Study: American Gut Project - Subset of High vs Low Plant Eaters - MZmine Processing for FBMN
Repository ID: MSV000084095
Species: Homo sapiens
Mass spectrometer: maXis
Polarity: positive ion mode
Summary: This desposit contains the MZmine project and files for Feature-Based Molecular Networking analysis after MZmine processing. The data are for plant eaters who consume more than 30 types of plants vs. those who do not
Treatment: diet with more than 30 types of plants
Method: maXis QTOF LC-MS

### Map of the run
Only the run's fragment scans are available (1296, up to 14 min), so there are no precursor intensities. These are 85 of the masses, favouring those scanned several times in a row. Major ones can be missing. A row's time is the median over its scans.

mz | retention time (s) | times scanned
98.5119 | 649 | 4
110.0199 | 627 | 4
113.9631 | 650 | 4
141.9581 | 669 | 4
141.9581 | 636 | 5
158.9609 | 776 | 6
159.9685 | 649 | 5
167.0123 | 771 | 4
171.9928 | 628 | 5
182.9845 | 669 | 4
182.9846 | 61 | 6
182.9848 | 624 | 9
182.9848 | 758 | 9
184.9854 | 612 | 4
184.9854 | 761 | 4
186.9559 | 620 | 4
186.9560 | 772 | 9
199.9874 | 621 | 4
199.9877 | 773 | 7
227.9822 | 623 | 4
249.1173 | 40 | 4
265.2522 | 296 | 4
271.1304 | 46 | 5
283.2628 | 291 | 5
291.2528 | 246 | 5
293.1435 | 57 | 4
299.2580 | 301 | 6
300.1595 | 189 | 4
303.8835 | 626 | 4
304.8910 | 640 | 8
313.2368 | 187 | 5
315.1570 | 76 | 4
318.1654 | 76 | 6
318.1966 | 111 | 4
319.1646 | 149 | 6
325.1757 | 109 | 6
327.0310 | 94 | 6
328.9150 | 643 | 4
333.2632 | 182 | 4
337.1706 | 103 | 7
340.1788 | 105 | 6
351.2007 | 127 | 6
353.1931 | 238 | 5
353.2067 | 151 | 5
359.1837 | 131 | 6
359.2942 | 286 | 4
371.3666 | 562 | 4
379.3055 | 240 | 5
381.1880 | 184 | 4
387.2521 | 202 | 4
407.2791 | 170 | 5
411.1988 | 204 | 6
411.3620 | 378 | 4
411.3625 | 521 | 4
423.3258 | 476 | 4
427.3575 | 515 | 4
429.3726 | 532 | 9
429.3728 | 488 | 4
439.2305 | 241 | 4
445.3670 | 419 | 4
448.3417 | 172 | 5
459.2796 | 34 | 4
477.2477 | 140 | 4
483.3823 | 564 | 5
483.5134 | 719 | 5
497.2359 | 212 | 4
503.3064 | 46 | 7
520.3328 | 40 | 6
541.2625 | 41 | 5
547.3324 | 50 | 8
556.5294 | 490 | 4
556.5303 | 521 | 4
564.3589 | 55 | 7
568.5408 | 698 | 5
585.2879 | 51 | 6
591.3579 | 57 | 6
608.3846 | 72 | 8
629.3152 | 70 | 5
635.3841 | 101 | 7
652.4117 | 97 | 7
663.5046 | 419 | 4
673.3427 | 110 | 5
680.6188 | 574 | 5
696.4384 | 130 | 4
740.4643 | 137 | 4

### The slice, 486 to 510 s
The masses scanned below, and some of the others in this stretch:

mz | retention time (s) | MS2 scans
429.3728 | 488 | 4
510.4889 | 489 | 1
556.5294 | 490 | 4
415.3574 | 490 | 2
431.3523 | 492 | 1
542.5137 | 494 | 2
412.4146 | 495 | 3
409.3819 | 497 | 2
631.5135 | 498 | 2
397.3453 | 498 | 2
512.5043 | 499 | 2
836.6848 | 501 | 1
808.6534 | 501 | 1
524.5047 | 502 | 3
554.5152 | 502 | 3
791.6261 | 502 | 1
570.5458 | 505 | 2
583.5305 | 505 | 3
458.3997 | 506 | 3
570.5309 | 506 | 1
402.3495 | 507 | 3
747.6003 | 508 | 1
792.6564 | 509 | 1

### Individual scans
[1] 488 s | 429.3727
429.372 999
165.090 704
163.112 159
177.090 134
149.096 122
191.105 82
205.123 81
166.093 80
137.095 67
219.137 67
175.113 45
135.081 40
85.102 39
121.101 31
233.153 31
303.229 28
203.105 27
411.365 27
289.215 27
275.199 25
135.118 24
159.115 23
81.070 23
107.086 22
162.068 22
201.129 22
C29H49O2+; most likely C29H48O2 as [M+H]+. No structure assigned. Confidence 0.71. Likely class: Prenol lipids.
Peaks:
  429.372 = C29H49O2+ precursor
  233.153 = C15H21O2+
  219.137 = C14H19O2+
  191.105 = C12H15O2+
  177.090 = C11H13O2+
  165.090 = C10H13O2+
  163.112 = C11H15O+
  149.096 = C10H13O+
  137.095 = C9H13O+
  121.101 = C9H13+

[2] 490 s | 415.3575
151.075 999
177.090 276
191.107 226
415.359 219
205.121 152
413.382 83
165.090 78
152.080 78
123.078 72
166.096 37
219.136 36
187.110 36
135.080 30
Ion formula probably C28H47O2+. Confidence 0.87. Likely class: Prenol lipids.
Chance of each structure for C28H46O2 [M+H]+:
  CC(C)=CCCC(C)CCCC(C)CCCC1(C)CCc2cc(O)c(C)c(C)c2O1 (0.25)
  CC(C)=CCCC(C)CCCC(C)CCCC1(C)CCc2c(C)c(O)cc(C)c2O1 (0.13)
  not listed (0.62)
Peaks:
  415.359 = C28H47O2+ precursor
  205.121 = C13H17O2+
  191.107 = C12H15O2+
  177.090 = C11H13O2+
  165.090 = C10H13O2+
  151.075 = C9H11O2+

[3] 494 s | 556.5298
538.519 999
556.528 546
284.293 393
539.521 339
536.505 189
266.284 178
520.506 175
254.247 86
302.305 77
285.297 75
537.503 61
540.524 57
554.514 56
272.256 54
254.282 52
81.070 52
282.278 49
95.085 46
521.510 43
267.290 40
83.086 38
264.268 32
Probably Cer 34:0;O3, C34H69NO4, as [M+H]+. Confidence 0.85.
Peaks:
  556.528 = C34H70NO4+ precursor
  538.519 = C34H68NO3+ (loss of H2O)
  520.506 = C34H66NO2+ (loss of 2 H2O)
  302.305 = C18H40NO2+
  284.293 = C18H38NO+
  282.278 = C18H36NO+
  266.284 = C18H36N+
  254.247 = C16H32NO+
  95.085 = C7H11+
  81.070 = C6H9+

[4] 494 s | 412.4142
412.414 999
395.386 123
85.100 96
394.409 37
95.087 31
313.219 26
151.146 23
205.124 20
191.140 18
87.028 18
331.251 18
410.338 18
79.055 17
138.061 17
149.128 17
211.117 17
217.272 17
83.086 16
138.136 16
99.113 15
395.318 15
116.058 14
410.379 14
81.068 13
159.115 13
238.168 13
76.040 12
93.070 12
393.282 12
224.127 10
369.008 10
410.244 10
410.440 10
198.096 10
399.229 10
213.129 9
The ion is C26H54NO2+.

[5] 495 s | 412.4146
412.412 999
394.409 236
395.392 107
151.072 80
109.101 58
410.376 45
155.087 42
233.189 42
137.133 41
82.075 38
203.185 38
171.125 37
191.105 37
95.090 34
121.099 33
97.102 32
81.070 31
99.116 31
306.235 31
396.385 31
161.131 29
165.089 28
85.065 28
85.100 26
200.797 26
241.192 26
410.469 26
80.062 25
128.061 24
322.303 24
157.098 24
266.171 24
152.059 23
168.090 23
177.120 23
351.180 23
Ion formula probably C26H54NO2+.

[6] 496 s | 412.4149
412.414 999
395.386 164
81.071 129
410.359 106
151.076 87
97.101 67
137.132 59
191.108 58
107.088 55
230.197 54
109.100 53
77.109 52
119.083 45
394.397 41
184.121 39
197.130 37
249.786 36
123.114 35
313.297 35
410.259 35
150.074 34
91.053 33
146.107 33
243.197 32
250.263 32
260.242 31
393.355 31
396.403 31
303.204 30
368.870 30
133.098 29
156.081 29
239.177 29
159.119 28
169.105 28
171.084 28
Ion formula probably C26H54NO2+.

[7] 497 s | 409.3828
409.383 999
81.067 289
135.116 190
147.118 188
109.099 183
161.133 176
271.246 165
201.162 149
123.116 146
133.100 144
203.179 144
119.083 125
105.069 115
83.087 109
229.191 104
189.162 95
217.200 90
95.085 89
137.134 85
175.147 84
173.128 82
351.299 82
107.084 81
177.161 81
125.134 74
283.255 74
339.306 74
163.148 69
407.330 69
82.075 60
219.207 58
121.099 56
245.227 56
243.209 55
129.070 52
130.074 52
The ion is C30H49+.

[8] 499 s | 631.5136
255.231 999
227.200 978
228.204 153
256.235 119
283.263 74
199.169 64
Formula candidates: C36H71O8+ 0.80. The first would be C36H70O8 as [M+H]+. Under C36H71O8+: assigned product ions: 283.263 C18H35O2+, 255.231 C16H31O2+, 227.200 C14H27O2+, 199.169 C12H23O2+.

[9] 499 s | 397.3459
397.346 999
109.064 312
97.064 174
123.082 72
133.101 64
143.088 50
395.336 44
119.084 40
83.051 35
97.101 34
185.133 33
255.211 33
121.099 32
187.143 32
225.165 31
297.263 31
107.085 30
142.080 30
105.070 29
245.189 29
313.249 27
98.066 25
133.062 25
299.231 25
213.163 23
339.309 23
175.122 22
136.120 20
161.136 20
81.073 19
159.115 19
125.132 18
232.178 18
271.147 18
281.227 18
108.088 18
C28H45O+; most likely C28H44O as [M+H]+. No structure assigned. Confidence 0.75. Likely class: Steroids and steroid derivatives.
Chance of each structure for C28H44O [M+H]+:
  C=CC(C)CCCC(C)C1CCC2C3CCC4=CC(=O)CCC4(C)C3CCC12C (0.15)
  CC(C)=C(C)CCC(C)C1CCC2C3CCC4=CC(=O)CCC4(C)C3CCC12C (0.11)
  C=C(C)C(C)CCC(C)C1CCC2C3CCC4=CC(=O)CCC4(C)C3CCC12C (0.07)
  CC(C)C(C)C=CC(C)C1CCC2C3CCC4=CC(=O)CCC4(C)C3CCC12C (0.06)
  CC(C)=CCCC(C)(C)C1CCC2C3CCC4=CC(=O)CCC4(C)C3CCC21C (0.03)
  not listed (0.58)
Peaks:
  397.346 = C28H45O+ precursor
  245.189 = C17H25O+
  213.163 = C16H21+
  185.133 = C14H17+
  133.101 = C10H13+
  125.132 = C9H17+
  119.084 = C9H11+
  109.064 = C7H9O+
  107.085 = C8H11+
  105.070 = C8H9+
  97.101 = C7H13+
  97.064 = C6H9O+

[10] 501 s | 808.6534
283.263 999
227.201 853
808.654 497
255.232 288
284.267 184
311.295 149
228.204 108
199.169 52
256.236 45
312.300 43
[M+NH4]+ of C44H86O11; a weak lead is CCCCCCCCCCCCCCCC(=O)OCCOCCOCCOCCOCCOCCOCCOCCOC(=O)CCCCCCCCCCC or something close to it. Confidence 0.52. Likely class: Glycerolipids.
Chance of each structure for C44H86O11 [M+NH4]+:
  CCCCCCCCCCCCCCCC(=O)OCCOCCOCCOCCOCCOCCOCCOCCOC(=O)CCCCCCCCCCC (0.33)
  CCCCCCCCCCCCCCCCCC(=O)OCCOCCOCCOCCOCCOCCOCCOCCOC(=O)CCCCCCCCC (0.04)
  CCCCCCCCCCCCCC(=O)OCCOCCOCCOCCOCCOCCOCCOCCOC(=O)CCCCCCCCCCCCC (in silico) (0.03)
  not listed (0.60)
Peaks:
  808.654 = C44H90NO11+ precursor
  311.295 = C20H39O2+
  283.263 = C18H35O2+
  227.201 = C14H27O2+
  199.169 = C12H23O2+

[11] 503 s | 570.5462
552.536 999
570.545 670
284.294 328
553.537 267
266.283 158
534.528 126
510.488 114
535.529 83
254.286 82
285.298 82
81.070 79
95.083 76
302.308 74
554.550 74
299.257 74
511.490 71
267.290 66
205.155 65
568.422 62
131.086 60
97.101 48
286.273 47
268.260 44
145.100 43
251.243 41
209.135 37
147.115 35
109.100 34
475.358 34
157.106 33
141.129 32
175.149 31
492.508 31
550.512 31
The ion is C35H72NO4+.

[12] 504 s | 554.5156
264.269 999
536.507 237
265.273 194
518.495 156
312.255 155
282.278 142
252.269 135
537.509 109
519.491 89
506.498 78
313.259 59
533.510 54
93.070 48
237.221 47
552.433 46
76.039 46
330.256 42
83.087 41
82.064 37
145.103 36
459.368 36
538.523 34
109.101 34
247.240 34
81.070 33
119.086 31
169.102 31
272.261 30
C34H68NO4+; most likely C34H67NO4 as [M+H]+. No structure assigned. This scan alone may not settle the call. Confidence 0.84.
Peaks:
  282.278 = C18H36NO+
  264.269 = C18H34N+
  237.221 = C16H29O+
  93.070 = C7H9+
  76.039 = C2H6NO2+

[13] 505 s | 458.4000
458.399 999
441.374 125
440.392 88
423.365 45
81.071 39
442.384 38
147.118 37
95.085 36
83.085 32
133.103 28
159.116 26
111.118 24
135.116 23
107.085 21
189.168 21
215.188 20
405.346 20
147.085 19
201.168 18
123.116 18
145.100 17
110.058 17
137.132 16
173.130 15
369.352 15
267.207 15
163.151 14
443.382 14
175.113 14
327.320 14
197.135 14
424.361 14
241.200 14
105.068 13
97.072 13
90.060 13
Ion formula probably C30H52NO2+. This scan alone may not settle the call.

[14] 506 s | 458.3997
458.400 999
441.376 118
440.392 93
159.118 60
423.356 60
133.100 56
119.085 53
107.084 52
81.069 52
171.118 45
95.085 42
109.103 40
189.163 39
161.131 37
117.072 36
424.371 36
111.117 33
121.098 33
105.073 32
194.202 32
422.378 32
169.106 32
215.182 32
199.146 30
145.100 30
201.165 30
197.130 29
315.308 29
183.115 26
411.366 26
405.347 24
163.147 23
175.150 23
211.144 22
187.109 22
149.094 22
Ion formula probably C30H52NO2+. This scan alone may not settle the call.

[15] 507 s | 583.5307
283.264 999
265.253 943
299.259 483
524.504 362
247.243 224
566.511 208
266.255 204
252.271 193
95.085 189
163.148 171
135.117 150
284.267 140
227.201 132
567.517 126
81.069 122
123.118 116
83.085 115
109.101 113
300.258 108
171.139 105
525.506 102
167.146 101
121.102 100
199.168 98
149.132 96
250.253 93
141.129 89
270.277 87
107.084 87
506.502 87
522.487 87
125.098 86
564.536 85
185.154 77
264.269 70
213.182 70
The ion is C36H71O5+. This scan alone may not settle the call.

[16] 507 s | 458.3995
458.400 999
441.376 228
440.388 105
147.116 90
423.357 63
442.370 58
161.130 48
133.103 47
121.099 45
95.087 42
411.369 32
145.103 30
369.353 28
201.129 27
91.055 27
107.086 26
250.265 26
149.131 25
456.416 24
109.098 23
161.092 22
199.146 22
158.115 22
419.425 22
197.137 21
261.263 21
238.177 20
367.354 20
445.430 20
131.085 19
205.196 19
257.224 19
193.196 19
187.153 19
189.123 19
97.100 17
Ion formula probably C30H52NO2+.

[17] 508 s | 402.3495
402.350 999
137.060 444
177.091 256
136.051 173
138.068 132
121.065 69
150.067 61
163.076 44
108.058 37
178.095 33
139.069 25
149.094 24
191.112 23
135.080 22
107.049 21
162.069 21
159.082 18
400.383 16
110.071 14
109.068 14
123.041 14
Fragments with one fitting formula: 137.060 C8H9O2+, 121.065 C8H9O+. Formula candidates: C23H49NO2P+ 0.10.

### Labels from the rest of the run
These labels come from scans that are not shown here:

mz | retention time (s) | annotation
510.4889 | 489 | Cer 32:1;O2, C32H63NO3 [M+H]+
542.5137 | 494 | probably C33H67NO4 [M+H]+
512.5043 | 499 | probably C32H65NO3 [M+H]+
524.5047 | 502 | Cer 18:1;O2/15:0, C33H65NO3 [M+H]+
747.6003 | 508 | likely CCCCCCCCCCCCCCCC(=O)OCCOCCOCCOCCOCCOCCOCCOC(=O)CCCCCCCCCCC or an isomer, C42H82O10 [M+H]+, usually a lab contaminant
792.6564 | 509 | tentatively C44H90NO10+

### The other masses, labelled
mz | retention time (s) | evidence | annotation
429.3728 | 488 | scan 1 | probably C29H48O2 [M+H]+
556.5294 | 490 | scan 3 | likely Cer 34:0;O3, C34H69NO4 [M+H]+
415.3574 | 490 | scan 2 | tentatively C28H47O2+
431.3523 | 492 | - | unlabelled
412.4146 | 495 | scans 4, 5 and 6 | probably C26H54NO2+
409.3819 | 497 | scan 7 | probably C30H49+
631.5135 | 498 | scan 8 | unlabelled
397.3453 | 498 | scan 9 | probably C28H44O [M+H]+
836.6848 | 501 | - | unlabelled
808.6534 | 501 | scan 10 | tentatively CCCCCCCCCCCCCCCC(=O)OCCOCCOCCOCCOCCOCCOCCOCCOC(=O)CCCCCCCCCCC or an isomer, C44H86O11 [M+NH4]+, usually a lab contaminant
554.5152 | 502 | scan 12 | probably C34H67NO4 [M+H]+
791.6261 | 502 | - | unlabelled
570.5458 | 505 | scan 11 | probably C35H72NO4+
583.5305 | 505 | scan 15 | probably C36H71O5+
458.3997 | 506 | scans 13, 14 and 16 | tentatively C30H52NO2+
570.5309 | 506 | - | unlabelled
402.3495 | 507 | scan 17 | unlabelled